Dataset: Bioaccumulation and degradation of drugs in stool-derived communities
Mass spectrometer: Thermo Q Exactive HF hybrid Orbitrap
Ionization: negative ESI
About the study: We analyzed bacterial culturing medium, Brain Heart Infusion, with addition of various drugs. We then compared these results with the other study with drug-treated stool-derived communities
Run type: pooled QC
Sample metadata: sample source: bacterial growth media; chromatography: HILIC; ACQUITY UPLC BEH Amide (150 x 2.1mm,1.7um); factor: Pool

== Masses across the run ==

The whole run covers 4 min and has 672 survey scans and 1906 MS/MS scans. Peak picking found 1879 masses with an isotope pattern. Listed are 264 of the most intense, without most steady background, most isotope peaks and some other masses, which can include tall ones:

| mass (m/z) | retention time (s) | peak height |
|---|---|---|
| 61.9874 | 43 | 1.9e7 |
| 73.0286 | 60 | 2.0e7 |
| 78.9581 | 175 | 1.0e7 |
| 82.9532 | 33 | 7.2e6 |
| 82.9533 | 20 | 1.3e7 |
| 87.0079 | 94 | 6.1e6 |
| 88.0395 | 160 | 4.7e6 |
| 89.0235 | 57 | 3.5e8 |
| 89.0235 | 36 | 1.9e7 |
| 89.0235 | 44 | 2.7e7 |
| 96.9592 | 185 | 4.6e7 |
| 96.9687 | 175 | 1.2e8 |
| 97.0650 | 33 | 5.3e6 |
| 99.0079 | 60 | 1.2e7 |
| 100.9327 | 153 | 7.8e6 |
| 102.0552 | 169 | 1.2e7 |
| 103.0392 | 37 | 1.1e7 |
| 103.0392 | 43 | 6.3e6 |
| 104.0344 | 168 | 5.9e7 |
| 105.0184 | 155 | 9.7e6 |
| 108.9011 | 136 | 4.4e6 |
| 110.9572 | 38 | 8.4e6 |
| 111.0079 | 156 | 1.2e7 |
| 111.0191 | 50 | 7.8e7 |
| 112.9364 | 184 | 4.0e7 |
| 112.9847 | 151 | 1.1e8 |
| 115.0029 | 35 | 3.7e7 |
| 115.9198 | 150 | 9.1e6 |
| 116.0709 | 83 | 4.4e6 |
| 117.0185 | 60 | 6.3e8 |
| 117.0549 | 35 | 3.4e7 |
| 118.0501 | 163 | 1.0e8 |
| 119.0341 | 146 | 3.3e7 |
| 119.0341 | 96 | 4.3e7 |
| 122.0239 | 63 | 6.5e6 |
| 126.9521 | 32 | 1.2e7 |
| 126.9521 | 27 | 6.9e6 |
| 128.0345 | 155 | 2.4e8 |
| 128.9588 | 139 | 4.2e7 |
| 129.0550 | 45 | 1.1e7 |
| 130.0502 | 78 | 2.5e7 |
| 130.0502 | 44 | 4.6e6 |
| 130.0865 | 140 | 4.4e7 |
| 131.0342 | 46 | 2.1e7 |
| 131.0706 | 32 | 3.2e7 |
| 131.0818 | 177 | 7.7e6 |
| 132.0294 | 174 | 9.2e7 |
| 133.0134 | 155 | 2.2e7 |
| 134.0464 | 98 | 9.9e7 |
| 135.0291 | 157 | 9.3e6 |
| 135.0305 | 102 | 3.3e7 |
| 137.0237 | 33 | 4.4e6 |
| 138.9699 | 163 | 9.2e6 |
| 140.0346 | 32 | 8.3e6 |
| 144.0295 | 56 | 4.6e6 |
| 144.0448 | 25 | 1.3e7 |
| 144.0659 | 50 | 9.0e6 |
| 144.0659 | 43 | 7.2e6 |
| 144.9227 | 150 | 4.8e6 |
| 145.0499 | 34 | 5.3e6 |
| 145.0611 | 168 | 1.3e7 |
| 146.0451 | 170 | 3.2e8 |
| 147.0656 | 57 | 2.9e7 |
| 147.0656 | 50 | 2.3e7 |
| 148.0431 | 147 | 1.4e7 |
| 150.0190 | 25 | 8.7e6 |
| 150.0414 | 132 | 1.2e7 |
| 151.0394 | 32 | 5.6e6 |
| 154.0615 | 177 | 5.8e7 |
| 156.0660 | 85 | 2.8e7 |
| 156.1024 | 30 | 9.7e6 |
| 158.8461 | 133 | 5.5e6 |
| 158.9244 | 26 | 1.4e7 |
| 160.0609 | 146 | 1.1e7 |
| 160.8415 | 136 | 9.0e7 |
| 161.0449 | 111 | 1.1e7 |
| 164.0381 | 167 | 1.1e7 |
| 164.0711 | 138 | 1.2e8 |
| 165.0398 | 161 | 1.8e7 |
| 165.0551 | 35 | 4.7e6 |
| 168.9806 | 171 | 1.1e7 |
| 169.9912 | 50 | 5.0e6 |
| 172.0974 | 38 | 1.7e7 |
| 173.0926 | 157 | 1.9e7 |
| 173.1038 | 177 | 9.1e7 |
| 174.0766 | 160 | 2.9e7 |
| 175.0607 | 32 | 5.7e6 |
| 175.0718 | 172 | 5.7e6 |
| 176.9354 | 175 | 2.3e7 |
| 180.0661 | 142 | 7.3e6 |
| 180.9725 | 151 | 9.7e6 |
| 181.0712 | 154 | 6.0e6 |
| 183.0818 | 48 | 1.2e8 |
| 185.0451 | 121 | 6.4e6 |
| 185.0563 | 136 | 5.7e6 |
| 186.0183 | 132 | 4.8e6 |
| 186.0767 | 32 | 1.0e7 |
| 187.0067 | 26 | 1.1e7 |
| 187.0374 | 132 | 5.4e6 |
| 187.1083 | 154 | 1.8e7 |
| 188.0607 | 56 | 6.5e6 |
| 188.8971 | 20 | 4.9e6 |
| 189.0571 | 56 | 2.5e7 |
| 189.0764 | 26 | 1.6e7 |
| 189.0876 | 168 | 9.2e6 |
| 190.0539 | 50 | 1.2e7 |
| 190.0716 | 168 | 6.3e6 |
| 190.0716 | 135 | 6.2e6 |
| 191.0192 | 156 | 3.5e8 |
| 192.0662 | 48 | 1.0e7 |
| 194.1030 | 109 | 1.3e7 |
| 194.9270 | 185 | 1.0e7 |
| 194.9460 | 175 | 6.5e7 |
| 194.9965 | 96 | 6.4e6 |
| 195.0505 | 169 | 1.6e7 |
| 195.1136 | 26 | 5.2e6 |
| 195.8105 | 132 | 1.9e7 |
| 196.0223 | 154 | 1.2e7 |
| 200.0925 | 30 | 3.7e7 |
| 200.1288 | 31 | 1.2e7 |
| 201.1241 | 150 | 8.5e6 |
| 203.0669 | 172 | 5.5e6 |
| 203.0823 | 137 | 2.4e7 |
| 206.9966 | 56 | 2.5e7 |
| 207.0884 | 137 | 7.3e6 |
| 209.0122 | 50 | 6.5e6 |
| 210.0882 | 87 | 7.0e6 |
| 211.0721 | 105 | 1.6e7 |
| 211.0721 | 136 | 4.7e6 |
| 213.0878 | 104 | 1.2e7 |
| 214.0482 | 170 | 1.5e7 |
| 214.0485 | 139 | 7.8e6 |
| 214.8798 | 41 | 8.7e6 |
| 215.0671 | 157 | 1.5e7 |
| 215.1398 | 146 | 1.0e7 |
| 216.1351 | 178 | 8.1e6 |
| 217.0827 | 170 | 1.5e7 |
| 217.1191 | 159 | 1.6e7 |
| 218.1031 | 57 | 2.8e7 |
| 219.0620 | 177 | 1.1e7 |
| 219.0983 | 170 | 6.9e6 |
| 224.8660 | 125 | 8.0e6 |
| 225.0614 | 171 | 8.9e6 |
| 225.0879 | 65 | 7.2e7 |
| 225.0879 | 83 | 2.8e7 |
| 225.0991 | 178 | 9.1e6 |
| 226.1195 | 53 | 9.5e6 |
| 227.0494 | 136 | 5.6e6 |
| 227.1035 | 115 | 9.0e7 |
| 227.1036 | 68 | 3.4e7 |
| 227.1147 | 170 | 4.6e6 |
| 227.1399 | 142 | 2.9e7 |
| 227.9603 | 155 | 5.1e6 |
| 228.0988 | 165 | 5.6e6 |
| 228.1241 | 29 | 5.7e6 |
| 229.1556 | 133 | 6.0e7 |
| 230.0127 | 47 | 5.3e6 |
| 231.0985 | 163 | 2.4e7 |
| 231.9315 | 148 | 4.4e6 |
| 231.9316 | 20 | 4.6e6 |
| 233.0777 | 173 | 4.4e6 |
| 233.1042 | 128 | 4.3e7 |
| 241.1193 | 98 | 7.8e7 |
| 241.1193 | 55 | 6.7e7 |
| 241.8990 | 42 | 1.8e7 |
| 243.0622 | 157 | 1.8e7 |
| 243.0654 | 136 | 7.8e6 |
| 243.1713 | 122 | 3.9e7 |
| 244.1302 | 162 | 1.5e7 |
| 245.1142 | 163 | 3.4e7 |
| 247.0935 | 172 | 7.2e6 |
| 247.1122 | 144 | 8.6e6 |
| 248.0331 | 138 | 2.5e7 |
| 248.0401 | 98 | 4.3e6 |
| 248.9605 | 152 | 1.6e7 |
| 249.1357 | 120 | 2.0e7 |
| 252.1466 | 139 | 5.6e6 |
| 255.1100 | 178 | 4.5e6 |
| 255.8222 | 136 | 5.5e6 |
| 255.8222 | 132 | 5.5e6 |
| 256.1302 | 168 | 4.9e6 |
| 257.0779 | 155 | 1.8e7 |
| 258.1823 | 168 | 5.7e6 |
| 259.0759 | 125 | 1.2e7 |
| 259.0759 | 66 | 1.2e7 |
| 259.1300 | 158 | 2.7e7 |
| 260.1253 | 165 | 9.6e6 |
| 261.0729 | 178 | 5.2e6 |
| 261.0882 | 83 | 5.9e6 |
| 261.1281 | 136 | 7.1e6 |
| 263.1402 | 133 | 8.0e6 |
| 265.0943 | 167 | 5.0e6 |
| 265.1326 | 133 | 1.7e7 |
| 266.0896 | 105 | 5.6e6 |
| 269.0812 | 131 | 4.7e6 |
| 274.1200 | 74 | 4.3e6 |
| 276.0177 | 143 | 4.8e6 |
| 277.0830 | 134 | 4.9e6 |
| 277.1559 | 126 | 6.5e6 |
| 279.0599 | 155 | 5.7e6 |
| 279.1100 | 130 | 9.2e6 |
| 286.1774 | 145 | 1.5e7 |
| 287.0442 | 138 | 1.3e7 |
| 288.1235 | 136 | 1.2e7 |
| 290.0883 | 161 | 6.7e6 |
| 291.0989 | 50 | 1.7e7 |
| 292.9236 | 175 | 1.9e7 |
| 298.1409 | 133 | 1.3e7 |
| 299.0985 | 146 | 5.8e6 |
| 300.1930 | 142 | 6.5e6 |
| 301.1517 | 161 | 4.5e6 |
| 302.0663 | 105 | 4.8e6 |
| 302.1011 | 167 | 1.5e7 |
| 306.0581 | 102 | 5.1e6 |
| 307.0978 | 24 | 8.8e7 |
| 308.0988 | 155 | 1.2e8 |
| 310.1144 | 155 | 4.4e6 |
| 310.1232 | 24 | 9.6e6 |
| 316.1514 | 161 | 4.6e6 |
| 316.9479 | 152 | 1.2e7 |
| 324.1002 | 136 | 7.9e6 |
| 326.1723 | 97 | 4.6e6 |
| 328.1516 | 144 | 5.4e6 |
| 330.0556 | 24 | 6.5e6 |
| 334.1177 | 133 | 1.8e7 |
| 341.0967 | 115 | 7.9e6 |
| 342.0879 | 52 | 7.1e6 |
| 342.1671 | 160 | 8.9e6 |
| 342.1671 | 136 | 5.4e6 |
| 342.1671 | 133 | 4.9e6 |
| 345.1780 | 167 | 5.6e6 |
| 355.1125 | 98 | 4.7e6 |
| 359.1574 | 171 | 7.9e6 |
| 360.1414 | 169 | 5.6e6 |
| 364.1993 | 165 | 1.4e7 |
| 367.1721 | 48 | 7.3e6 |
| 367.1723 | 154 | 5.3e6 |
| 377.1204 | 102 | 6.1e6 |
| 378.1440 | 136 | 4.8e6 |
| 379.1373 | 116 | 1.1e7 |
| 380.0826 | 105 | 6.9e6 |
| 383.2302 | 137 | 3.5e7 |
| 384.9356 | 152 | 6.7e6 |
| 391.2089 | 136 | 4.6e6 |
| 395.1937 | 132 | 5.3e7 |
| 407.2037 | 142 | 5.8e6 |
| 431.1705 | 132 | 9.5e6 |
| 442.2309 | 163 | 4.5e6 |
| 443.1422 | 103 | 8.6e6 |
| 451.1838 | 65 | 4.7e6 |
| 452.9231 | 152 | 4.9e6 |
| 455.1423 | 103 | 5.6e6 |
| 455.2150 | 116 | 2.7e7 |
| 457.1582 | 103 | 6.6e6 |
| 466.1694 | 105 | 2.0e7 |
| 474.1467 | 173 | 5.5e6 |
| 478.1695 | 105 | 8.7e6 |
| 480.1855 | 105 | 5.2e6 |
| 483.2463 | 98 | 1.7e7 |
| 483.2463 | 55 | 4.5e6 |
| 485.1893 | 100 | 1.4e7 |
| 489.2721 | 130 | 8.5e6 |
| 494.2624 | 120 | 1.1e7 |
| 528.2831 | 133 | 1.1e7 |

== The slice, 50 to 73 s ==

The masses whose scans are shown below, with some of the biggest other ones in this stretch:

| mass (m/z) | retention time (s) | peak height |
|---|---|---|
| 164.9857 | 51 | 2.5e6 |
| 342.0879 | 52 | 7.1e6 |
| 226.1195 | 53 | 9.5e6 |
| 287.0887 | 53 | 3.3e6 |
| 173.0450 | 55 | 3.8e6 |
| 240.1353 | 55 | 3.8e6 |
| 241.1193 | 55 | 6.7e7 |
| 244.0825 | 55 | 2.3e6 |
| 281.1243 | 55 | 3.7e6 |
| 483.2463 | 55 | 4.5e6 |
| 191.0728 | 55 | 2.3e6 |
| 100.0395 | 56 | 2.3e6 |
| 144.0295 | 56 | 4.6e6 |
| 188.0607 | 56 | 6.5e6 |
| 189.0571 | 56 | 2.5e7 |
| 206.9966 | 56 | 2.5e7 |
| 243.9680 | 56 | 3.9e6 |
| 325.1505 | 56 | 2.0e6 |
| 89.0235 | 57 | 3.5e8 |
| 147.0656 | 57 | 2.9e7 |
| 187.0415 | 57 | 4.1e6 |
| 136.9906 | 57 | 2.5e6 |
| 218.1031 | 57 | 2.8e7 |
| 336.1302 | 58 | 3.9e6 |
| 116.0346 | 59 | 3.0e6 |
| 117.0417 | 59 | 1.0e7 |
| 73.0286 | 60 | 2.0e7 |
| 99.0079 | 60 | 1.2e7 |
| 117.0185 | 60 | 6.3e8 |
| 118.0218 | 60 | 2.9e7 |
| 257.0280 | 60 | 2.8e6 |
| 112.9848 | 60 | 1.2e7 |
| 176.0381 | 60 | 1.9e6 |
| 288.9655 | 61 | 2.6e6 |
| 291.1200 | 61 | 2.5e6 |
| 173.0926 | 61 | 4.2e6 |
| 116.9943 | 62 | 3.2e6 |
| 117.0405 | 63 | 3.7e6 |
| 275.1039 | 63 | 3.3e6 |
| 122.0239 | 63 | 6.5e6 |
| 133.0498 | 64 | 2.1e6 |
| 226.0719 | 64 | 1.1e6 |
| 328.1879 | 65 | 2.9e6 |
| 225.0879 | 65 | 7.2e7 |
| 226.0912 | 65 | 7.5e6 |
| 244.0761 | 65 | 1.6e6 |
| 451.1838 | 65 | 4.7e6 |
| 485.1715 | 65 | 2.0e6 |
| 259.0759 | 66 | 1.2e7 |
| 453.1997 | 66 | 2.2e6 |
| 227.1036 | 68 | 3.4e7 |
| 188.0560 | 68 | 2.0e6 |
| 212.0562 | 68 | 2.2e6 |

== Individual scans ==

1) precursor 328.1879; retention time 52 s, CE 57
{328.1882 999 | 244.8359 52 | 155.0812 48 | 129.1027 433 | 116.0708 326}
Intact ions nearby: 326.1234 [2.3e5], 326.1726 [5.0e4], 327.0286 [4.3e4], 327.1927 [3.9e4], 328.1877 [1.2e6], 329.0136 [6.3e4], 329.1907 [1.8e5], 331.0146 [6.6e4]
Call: The ion is C15H26N3O5-. Estimated probability 0.94.
Fragment ions:
  m/z 328.1882 C15H26N3O5- (precursor)
  m/z 155.0812 C7H11N2O2-
  m/z 129.1027 C6H13N2O-
  m/z 116.0708 C5H10NO2-

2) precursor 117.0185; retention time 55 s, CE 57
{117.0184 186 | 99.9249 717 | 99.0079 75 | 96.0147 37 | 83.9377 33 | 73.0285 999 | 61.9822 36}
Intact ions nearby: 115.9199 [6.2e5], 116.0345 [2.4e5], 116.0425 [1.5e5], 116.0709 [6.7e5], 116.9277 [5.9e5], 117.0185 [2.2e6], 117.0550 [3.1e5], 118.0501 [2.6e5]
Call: Likely Succinic acid, O=C(O)CCC(=O)O (C4H6O4, [M-H]-). Estimated probability 0.75.
Fragment ions:
  m/z 117.0184 C4H5O4- (precursor)
  m/z 99.0079 C4H3O3- (H2O lost)
  m/z 73.0285 C3H5O2- (CO2 lost)
Possible structures for C4H6O4 [M-H]- (probability):
  75% Succinic acid, O=C(O)CCC(=O)O
  25% not listed

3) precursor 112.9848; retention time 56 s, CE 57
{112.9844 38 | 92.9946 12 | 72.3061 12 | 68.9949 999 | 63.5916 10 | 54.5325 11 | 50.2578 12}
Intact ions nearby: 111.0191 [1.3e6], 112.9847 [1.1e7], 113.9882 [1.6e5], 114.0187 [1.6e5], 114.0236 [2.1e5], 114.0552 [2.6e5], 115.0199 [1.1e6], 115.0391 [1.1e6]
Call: Likely Trifluoroacetic acid, O=C(O)C(F)(F)F (C2HF3O2, [M-H]-). Estimated probability 0.77. Class: Carboxylic acids and derivatives. This scan alone may not settle the call.
Fragment ions:
  m/z 112.9844 C2F3O2- (precursor)
  m/z 68.9949 CF3- (CO2 lost)
Possible structures for C2HF3O2 [M-H]- (probability):
  77% Trifluoroacetic acid, O=C(O)C(F)(F)F
  23% not listed

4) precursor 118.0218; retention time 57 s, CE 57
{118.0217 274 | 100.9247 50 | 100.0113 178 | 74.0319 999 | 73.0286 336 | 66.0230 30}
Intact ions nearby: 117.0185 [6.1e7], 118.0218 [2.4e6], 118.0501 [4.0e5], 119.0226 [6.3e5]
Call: The ion is C4H5O4-. The selected precursor is its M+1 isotope peak.

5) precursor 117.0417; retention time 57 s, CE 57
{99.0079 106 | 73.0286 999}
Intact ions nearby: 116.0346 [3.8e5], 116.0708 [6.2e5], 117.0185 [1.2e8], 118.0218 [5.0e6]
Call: Ion formula probably C2H5N4O2-. This scan alone may not settle the call. Estimated probability 0.73. The spectrum may be mixed.
Possible structures for C2H6N4O2 [M-H]- (probability):
  18% Biurea, NC(=O)NNC(N)=O
  82% not listed

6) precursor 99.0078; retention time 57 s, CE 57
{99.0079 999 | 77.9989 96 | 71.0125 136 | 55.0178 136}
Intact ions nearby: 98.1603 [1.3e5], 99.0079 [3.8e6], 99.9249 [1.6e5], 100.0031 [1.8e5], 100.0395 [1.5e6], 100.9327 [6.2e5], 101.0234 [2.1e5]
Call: C4H3O3-; most likely C4H4O3 as [M-H]-. No structure assigned. This scan alone may not settle the call. Estimated probability 0.79.
Fragment ions:
  m/z 99.0079 C4H3O3- (precursor)
  m/z 71.0125 C3H3O2- (CO lost)
  m/z 55.0178 C3H3O- (CO2 lost)
Possible structures for C4H4O3 [M-H]- (probability):
  19% Succinic anhydride, O=C1CCC(=O)O1
  81% not listed

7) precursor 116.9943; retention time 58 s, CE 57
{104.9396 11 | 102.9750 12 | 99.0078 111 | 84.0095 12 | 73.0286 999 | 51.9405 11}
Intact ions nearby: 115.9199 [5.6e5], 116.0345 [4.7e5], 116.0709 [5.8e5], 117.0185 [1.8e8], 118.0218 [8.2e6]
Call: Unknown. The spectrum may be mixed.

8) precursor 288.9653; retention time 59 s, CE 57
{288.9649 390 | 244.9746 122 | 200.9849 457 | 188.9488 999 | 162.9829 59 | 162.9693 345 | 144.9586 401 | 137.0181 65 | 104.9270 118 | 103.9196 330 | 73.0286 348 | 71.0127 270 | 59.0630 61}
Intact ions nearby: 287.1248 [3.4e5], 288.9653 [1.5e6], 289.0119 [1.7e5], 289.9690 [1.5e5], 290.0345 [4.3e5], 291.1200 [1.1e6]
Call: Reads as inorganic or metal-containing ion. Estimated probability 0.80.

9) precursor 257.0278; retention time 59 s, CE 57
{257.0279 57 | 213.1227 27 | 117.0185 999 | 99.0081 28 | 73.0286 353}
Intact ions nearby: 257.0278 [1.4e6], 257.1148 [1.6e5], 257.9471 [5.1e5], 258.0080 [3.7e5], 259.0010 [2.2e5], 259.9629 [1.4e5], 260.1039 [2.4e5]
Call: Ion formula probably C10H9O8-. This scan alone may not settle the call. Estimated probability 0.64.
Fragment ions:
  m/z 257.0279 C10H9O8- (precursor)
  m/z 117.0185 C4H5O4-
  m/z 73.0286 C3H5O2-

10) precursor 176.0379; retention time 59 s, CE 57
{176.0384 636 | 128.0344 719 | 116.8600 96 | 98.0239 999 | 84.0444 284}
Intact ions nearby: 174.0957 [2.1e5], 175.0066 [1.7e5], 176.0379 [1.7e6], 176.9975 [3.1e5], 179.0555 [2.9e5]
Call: Likely N-formyl-l-methionine, CSCCC(NC=O)C(=O)O (C6H11NO3S, [M-H]-). Estimated probability 0.74. Class: Carboxylic acids and derivatives.
Fragment ions:
  m/z 176.0384 C6H10NO3S- (precursor)
  m/z 128.0344 C5H6NO3- (CH4S lost)
  m/z 98.0239 C4H4NO2- (C2H6OS lost)
  m/z 84.0444 C4H6NO- (C2H4O2S lost)
Possible structures for C6H11NO3S [M-H]- (probability):
  74% N-formyl-l-methionine, CSCCC(NC=O)C(=O)O
  26% not listed

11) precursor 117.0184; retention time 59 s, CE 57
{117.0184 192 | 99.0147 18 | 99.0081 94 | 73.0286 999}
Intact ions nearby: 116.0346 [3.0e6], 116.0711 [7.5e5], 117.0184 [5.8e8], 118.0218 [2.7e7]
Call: Ion formula probably C4H5O4-. Estimated probability 0.57.
Fragment ions:
  m/z 117.0184 C4H5O4- (precursor)
  m/z 99.0081 C4H3O3- (H2O lost)
  m/z 73.0286 C3H5O2- (CO2 lost)
Possible structures for C4H6O4 [M-H]- (probability):
  41% Succinic acid, O=C(O)CCC(=O)O
  59% not listed

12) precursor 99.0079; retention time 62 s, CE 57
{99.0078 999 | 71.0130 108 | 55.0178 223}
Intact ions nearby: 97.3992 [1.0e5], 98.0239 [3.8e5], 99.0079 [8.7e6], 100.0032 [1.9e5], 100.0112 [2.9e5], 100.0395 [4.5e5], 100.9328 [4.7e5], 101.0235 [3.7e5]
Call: C4H3O3-; most likely C4H4O3 as [M-H]-. No structure assigned. This scan alone may not settle the call. Estimated probability 0.90.
Fragment ions:
  m/z 99.0078 C4H3O3- (precursor)
  m/z 71.0130 C3H3O2- (CO lost)
  m/z 55.0178 C3H3O- (CO2 lost)
Possible structures for C4H4O3 [M-H]- (probability):
  34% Succinic anhydride, O=C1CCC(=O)O1
  12% 2-hydroxybuta-2,3-dienoic acid, C=C=C(O)C(=O)O
  5% 4-oxobut-3-enoic acid, O=C=CCC(=O)O
  49% not listed

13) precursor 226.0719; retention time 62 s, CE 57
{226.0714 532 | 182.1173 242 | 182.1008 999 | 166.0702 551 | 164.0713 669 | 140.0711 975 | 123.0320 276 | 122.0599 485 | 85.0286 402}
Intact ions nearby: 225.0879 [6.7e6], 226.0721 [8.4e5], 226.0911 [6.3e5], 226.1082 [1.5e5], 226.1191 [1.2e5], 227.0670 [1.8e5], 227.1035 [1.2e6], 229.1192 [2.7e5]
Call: Ion formula probably C10H12NO5-. Estimated probability 0.51. The spectrum may be mixed.
Fragment ions:
  m/z 226.0714 C10H12NO5- (precursor)
  m/z 164.0713 C9H10NO2- (CH2O3 lost)
  m/z 140.0711 C7H10NO2- (C3H2O3 lost)
  m/z 123.0320 C6H5NO2-•
  m/z 122.0599 C7H8NO-
  m/z 85.0286 C4H5O2-

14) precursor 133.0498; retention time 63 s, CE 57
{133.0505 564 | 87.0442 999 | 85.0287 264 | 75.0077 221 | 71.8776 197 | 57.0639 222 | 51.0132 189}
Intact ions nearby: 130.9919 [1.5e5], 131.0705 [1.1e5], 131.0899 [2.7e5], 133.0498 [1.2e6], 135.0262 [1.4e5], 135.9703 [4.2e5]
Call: Ion formula probably C5H9O4-. Estimated probability 0.85.
Fragment ions:
  m/z 133.0505 C5H9O4- (precursor)
  m/z 87.0442 C4H7O2- (CH2O2 lost)
  m/z 85.0287 C4H5O2- (CH4O2 lost)
  m/z 75.0077 C2H3O3- (C3H6O lost)

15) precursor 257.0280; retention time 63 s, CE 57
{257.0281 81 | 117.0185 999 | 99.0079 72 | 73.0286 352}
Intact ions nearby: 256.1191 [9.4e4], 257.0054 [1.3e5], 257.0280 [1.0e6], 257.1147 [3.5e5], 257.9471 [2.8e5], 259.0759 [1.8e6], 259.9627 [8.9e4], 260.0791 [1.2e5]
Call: Ion formula probably C10H9O8-. This scan alone may not settle the call. Estimated probability 0.69.
Fragment ions:
  m/z 257.0281 C10H9O8- (precursor)
  m/z 117.0185 C4H5O4-
  m/z 99.0079 C4H3O3-
  m/z 73.0286 C3H5O2-

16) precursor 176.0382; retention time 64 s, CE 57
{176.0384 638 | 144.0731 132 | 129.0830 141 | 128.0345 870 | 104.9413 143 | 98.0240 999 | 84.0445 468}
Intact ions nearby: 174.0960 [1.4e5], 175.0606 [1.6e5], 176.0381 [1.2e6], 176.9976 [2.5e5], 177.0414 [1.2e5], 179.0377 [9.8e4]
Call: Likely N-formyl-l-methionine, CSCCC(NC=O)C(=O)O (C6H11NO3S, [M-H]-). Estimated probability 0.73. Class: Carboxylic acids and derivatives.
Fragment ions:
  m/z 176.0384 C6H10NO3S- (precursor)
  m/z 128.0345 C5H6NO3- (CH4S lost)
  m/z 98.0240 C4H4NO2- (C2H6OS lost)
  m/z 84.0445 C4H6NO- (C2H4O2S lost)
Possible structures for C6H11NO3S [M-H]- (probability):
  73% N-formyl-l-methionine, CSCCC(NC=O)C(=O)O
  27% not listed

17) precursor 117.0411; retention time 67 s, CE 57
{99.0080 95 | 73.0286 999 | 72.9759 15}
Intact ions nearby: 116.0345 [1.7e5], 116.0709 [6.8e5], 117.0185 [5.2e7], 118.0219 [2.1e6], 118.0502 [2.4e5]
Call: Ion formula probably C2H5N4O2-. Estimated probability 0.54. The spectrum may be mixed.
Possible structures for C2H6N4O2 [M-H]- (probability):
  11% Biurea, NC(=O)NNC(N)=O
  89% not listed

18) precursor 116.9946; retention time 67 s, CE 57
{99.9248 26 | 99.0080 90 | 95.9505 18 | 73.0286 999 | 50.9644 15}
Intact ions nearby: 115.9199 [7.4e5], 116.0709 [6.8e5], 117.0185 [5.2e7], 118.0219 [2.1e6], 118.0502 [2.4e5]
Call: Unknown. The spectrum may be mixed.

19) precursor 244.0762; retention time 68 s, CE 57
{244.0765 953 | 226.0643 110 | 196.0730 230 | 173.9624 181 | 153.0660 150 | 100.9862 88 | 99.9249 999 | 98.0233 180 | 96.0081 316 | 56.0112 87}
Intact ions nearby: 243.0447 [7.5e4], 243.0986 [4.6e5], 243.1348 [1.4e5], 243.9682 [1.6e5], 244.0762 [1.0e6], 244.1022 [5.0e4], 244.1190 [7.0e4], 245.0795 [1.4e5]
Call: C9H14N3O3S-; most likely C9H15N3O3S as [M-H]-. No structure assigned.

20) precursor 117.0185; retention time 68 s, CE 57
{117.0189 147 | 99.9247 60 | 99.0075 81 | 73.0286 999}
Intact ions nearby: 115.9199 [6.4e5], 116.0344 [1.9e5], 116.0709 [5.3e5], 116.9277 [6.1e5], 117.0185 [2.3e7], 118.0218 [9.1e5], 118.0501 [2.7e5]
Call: Likely Succinic acid, O=C(O)CCC(=O)O (C4H6O4, [M-H]-). Estimated probability 0.72.
Fragment ions:
  m/z 117.0189 C4H5O4- (precursor)
  m/z 99.0075 C4H3O3- (H2O lost)
  m/z 73.0286 C3H5O2- (CO2 lost)
Possible structures for C4H6O4 [M-H]- (probability):
  72% Succinic acid, O=C(O)CCC(=O)O
  28% not listed

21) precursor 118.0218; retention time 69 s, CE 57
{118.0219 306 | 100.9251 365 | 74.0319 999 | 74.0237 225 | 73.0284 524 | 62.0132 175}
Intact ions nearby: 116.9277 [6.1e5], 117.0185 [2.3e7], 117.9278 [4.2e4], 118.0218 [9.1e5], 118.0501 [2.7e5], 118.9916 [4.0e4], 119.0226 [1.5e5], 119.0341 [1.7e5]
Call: Ion formula probably C4H5O4-. The selected precursor is its M+1 isotope peak.

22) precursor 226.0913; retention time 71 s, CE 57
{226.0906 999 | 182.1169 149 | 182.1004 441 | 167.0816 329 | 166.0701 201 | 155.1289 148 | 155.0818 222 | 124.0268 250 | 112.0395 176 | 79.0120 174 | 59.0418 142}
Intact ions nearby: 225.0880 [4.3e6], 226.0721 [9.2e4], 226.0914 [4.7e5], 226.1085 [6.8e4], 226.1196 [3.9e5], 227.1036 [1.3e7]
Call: Ion formula probably C7H16NO7-. This scan alone may not settle the call. The spectrum may be mixed.

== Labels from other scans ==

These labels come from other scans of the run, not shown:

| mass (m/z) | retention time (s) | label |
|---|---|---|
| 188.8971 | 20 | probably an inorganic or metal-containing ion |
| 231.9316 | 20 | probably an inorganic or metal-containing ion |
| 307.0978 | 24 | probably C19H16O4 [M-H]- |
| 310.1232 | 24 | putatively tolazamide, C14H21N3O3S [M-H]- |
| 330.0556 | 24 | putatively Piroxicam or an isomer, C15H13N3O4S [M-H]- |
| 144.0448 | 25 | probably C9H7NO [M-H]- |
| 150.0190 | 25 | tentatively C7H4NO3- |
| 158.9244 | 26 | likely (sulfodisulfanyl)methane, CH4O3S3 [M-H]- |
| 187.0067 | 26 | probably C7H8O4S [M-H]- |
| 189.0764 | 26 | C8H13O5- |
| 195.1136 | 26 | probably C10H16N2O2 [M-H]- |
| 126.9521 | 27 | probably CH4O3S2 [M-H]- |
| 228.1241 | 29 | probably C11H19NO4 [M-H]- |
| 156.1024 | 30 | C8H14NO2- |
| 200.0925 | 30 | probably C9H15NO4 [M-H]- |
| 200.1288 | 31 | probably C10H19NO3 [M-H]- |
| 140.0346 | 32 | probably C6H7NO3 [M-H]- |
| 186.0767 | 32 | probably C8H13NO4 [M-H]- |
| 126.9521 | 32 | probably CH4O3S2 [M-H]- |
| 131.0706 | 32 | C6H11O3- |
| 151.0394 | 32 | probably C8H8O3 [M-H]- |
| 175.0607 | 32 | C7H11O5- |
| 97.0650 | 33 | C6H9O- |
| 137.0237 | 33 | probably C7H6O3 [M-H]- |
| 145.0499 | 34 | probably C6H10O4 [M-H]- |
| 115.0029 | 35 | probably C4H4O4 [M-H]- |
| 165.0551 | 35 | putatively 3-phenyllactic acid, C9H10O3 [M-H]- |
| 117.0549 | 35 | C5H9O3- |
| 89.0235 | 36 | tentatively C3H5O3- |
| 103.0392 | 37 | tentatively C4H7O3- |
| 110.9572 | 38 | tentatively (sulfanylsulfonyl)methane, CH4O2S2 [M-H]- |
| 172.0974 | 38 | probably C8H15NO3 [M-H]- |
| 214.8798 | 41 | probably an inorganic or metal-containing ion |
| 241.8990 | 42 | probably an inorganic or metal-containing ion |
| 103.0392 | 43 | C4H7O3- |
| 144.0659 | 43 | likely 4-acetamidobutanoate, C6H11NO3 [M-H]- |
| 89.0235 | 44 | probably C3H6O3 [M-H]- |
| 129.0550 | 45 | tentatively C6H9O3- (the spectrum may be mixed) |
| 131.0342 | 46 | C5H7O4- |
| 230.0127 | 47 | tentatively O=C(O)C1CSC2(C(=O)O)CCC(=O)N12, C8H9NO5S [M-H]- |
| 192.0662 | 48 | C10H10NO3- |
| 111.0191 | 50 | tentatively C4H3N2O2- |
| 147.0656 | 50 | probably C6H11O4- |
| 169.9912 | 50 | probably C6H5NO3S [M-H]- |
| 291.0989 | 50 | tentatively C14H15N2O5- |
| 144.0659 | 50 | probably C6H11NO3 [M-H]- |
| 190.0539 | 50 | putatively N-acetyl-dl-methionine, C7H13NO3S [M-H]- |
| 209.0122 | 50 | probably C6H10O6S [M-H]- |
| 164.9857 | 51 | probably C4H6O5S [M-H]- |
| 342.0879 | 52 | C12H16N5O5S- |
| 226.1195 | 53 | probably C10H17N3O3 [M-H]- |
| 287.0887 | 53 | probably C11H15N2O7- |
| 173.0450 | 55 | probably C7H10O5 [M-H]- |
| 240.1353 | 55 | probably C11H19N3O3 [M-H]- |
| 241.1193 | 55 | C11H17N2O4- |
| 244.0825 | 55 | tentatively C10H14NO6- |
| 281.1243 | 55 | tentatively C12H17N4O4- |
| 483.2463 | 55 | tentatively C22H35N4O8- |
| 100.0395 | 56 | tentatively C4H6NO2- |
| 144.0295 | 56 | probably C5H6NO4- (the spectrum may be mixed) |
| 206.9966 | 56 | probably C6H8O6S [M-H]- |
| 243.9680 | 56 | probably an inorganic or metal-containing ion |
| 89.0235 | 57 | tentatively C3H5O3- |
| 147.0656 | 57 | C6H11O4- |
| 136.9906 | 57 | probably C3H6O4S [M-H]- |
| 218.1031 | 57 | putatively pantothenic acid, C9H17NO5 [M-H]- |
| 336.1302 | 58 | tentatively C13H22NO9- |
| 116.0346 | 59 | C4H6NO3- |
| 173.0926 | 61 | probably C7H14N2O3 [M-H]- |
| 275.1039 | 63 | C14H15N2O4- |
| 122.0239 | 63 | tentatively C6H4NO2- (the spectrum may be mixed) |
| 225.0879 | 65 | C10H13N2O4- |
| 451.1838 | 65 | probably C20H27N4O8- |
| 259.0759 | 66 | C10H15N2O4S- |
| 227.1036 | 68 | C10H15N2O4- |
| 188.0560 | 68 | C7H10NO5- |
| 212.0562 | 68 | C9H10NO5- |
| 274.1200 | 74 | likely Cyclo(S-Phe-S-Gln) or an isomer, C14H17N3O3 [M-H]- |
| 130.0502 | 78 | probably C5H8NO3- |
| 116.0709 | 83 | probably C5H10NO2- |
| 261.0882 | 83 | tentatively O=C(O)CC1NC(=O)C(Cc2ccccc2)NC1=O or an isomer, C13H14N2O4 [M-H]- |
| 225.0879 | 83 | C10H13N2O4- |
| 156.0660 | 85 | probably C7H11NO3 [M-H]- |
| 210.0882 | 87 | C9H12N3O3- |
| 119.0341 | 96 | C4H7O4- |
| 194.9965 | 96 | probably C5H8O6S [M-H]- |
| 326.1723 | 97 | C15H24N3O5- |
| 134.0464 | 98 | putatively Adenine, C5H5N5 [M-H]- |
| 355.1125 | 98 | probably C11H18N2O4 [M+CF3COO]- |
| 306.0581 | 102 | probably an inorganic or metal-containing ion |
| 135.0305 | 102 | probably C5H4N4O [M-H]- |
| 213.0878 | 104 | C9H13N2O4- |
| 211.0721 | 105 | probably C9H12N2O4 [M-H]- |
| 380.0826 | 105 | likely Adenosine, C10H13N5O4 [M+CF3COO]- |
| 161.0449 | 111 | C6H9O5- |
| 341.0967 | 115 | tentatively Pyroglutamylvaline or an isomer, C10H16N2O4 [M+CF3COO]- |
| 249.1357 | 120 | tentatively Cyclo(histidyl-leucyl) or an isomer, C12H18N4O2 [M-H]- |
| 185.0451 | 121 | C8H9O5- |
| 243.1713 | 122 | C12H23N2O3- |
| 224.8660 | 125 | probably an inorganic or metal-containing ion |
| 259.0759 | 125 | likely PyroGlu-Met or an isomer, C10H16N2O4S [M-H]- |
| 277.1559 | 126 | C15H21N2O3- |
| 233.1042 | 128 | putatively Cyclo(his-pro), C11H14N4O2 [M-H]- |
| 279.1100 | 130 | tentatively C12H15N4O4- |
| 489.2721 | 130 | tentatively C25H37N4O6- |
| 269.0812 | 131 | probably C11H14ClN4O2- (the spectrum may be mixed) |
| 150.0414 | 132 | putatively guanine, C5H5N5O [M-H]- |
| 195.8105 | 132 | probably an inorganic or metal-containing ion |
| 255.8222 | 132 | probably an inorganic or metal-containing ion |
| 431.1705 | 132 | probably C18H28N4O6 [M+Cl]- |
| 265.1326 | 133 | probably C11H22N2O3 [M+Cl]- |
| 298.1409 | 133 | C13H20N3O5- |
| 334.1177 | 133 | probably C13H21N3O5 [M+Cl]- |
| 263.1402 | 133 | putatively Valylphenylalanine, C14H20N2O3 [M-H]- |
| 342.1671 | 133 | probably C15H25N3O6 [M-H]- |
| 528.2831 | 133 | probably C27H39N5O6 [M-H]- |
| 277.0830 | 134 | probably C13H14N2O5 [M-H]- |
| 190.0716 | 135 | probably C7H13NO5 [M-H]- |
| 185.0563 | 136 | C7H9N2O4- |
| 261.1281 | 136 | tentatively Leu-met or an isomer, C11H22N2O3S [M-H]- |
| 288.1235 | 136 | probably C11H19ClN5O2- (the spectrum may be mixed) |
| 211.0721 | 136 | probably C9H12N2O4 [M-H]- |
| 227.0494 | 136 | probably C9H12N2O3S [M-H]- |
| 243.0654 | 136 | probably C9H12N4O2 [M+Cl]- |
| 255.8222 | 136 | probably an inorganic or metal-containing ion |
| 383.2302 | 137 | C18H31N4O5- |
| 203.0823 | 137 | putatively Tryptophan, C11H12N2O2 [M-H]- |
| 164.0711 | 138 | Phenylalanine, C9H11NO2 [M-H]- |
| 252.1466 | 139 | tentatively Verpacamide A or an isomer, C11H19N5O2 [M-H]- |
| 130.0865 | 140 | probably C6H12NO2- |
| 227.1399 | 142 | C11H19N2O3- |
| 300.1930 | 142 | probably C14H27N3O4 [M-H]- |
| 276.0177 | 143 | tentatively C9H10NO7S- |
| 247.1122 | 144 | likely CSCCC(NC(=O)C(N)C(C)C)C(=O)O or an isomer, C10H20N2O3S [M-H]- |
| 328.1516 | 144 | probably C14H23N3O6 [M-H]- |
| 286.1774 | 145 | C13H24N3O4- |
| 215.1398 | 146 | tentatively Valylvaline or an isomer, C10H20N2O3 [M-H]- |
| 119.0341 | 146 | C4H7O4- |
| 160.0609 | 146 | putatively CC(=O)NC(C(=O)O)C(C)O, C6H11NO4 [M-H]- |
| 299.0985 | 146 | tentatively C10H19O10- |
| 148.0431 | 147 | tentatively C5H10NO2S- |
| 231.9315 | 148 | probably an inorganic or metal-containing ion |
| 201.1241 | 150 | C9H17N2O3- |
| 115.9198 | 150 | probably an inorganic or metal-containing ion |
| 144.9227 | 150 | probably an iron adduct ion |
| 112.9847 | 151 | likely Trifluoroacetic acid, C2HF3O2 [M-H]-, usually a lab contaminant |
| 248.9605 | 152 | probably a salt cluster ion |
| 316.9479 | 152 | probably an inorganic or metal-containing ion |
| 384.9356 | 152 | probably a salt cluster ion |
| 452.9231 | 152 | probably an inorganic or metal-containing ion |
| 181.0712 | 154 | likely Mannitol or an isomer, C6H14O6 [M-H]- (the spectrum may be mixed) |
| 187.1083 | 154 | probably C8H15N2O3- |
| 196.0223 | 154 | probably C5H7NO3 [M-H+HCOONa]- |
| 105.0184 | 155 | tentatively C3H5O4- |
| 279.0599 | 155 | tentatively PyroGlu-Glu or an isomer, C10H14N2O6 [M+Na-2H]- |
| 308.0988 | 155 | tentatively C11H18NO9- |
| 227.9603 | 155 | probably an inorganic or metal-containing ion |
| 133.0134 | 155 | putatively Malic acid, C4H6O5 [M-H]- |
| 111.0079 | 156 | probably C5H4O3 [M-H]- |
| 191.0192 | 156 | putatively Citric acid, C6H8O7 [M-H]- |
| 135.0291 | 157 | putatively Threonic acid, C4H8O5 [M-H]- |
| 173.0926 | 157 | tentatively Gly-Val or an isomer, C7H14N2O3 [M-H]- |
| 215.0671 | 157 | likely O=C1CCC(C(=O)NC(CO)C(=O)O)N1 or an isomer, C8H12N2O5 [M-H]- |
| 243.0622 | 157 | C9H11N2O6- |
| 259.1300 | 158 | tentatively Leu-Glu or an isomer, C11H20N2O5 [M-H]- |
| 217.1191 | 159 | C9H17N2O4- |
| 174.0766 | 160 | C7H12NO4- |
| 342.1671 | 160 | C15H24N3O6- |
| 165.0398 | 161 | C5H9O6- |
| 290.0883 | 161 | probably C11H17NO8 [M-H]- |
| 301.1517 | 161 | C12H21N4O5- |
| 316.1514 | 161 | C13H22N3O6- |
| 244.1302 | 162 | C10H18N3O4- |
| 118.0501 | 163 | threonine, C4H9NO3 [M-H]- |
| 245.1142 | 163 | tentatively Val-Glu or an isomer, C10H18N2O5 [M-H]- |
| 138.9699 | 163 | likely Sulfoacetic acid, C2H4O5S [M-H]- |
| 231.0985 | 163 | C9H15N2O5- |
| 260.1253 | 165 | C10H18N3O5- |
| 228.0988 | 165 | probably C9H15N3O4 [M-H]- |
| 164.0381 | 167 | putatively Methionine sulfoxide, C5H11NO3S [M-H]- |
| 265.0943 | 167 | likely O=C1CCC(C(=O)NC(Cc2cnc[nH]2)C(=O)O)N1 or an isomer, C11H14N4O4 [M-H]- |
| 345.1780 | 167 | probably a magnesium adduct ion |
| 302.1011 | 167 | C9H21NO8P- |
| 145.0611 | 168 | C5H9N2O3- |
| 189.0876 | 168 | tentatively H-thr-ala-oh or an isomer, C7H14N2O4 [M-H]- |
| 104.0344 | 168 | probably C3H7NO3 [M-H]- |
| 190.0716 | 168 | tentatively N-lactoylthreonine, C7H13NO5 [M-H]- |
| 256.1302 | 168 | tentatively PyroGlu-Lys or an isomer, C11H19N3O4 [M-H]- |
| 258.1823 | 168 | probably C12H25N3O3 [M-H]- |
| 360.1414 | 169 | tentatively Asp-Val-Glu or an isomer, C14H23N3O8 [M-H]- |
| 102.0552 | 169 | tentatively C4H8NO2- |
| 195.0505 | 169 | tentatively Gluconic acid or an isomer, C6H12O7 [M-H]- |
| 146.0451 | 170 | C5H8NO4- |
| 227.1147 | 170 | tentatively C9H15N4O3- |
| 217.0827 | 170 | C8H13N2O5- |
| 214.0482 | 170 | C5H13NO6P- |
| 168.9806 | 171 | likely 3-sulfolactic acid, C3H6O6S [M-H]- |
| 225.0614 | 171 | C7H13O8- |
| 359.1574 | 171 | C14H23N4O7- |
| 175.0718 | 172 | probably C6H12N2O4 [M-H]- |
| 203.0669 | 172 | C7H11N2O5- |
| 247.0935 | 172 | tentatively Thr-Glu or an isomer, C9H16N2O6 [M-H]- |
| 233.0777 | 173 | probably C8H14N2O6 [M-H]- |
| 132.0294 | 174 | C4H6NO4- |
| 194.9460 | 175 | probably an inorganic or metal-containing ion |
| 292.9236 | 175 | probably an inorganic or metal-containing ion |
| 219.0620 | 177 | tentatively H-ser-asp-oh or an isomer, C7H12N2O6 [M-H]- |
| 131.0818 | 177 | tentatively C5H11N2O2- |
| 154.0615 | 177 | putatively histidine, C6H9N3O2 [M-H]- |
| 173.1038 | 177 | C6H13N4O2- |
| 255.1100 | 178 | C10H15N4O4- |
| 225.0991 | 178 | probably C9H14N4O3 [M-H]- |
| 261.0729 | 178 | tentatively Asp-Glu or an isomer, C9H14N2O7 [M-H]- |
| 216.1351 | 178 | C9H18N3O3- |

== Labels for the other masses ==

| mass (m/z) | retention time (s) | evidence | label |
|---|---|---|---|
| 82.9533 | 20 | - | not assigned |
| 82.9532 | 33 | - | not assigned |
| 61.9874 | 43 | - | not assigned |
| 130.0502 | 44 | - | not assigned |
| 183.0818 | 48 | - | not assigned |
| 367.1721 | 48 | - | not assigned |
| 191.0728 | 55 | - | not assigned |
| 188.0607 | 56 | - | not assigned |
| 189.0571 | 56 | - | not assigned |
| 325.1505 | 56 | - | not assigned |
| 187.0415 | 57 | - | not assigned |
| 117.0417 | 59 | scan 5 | tentatively C2H5N4O2- (the spectrum may be mixed) |
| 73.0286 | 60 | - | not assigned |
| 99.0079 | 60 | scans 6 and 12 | probably C4H4O3 [M-H]- |
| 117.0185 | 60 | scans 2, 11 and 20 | likely Succinic acid, C4H6O4 [M-H]- |
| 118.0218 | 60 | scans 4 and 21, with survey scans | probably an isotope peak of 117.0185 |
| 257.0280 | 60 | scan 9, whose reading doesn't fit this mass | not assigned |
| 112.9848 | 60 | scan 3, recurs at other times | likely Trifluoroacetic acid, C2HF3O2 [M-H]-, usually a lab contaminant (perhaps background, or a peak's tail) |
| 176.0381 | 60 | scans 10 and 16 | likely N-formyl-l-methionine, C6H11NO3S [M-H]- |
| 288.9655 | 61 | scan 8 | probably an inorganic or metal-containing ion |
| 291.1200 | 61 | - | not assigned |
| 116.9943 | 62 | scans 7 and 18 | not assigned |
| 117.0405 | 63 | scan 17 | tentatively C2H5N4O2- (the spectrum may be mixed) |
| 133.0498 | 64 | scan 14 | tentatively C5H9O4- |
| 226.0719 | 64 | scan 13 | tentatively C10H12NO5- (the spectrum may be mixed) |
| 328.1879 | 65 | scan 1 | C15H26N3O5- |
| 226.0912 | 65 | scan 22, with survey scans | probably an isotope peak of 225.0879, and not the ion that its scan alone suggests |
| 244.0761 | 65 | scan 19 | probably C9H15N3O3S [M-H]- |
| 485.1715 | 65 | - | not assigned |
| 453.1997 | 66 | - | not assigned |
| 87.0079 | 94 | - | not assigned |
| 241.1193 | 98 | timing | probably [M-H]- of the molecule that gives 355.1125 (C11H18N2O4) |
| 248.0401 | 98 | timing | probably [M+CF3COO]- of the molecule that gives 134.0464 (putatively Adenine) |
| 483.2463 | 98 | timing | probably [2M-H]- of the molecule that gives 355.1125 (C11H18N2O4) |
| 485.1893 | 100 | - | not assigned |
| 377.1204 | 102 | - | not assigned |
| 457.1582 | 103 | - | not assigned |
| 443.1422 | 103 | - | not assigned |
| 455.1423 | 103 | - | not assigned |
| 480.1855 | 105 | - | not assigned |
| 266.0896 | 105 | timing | probably [M-H]- of the molecule that gives 380.0826 (likely Adenosine) |
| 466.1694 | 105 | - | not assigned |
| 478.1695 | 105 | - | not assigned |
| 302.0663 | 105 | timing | probably [M+Cl]- of the molecule that gives 380.0826 (likely Adenosine) |
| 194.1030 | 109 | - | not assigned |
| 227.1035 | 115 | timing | probably [M-H]- of the molecule that gives 341.0967 (tentatively Pyroglutamylvaline or an isomer) |
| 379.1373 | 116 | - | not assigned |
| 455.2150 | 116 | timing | probably [2M-H]- of the molecule that gives 341.0967 (tentatively Pyroglutamylvaline or an isomer) |
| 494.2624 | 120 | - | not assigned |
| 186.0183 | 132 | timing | probably [M+Cl]- of the molecule that gives 150.0414 (putatively guanine) |
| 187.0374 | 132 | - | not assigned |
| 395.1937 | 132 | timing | probably [M-H]- of the molecule that gives 431.1705 (C18H28N4O6) |
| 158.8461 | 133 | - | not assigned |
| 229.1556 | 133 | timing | probably [M-H]- of the molecule that gives 265.1326 (C11H22N2O3) |
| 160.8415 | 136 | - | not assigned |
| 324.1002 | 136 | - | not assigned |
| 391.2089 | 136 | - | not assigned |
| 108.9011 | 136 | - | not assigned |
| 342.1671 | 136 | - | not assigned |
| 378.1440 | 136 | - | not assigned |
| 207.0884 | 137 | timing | probably [M-H]- of the molecule that gives 243.0654 (C9H12N4O2) |
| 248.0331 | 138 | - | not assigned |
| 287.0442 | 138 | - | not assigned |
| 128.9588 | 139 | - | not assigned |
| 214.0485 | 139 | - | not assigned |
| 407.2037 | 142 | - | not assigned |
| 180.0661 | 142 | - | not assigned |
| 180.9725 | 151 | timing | probably [M-H+HCOONa]- of the molecule that gives 112.9847 (likely Trifluoroacetic acid), usually a lab contaminant |
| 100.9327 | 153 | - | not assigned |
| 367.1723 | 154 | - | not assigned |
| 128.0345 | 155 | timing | probably [M-H]- of the molecule that gives 196.0223 (C5H7NO3) |
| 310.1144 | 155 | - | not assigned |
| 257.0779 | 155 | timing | probably [M-H]- of the molecule that gives 279.0599 (tentatively PyroGlu-Glu or an isomer) |
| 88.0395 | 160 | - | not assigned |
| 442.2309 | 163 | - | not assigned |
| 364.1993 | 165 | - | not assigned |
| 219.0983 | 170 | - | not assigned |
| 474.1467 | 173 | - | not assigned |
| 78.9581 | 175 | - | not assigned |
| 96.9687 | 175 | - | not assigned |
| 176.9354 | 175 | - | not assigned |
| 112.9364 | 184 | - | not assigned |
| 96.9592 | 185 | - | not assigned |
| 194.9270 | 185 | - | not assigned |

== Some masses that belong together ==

- At 98 s, 2 masses probably come from one molecule, putatively Adenine (C5H5N5): 134.0464 [M-H]- and 248.0401 [M+CF3COO]-.
- At 98 s, 3 masses probably come from one molecule, C11H18N2O4: 355.1125 [M+CF3COO]-, 241.1193 [M-H]- and 483.2463 [2M-H]-.
- At 105 s, 3 masses probably come from one molecule, likely Adenosine (C10H13N5O4): 380.0826 [M+CF3COO]-, 266.0896 [M-H]- and 302.0663 [M+Cl]-.
- At 115 s, 3 masses probably come from one molecule, tentatively Pyroglutamylvaline or an isomer (C10H16N2O4): 341.0967 [M+CF3COO]-, 227.1035 [M-H]- and 455.2150 [2M-H]-.
- At 132 s, 2 masses probably come from one molecule, putatively guanine (C5H5N5O): 150.0414 [M-H]- and 186.0183 [M+Cl]-.
- At 132 s, 2 masses probably come from one molecule, C18H28N4O6: 431.1705 [M+Cl]- and 395.1937 [M-H]-.
- At 133 s, 2 masses probably come from one molecule, C11H22N2O3: 265.1326 [M+Cl]- and 229.1556 [M-H]-.
- At 136 s, 2 masses probably come from one molecule, C9H12N4O2: 243.0654 [M+Cl]- and 207.0884 [M-H]-.
- At 151 s, 2 masses probably come from one molecule, likely Trifluoroacetic acid (C2HF3O2), usually a lab contaminant: 112.9847 [M-H]- and 180.9725 [M-H+HCOONa]-.
- At 154 s, 2 masses probably come from one molecule, C5H7NO3: 196.0223 [M-H+HCOONa]- and 128.0345 [M-H]-.
- At 155 s, 2 masses probably come from one molecule, tentatively PyroGlu-Glu or an isomer (C10H14N2O6): 279.0599 [M+Na-2H]- and 257.0779 [M-H]-.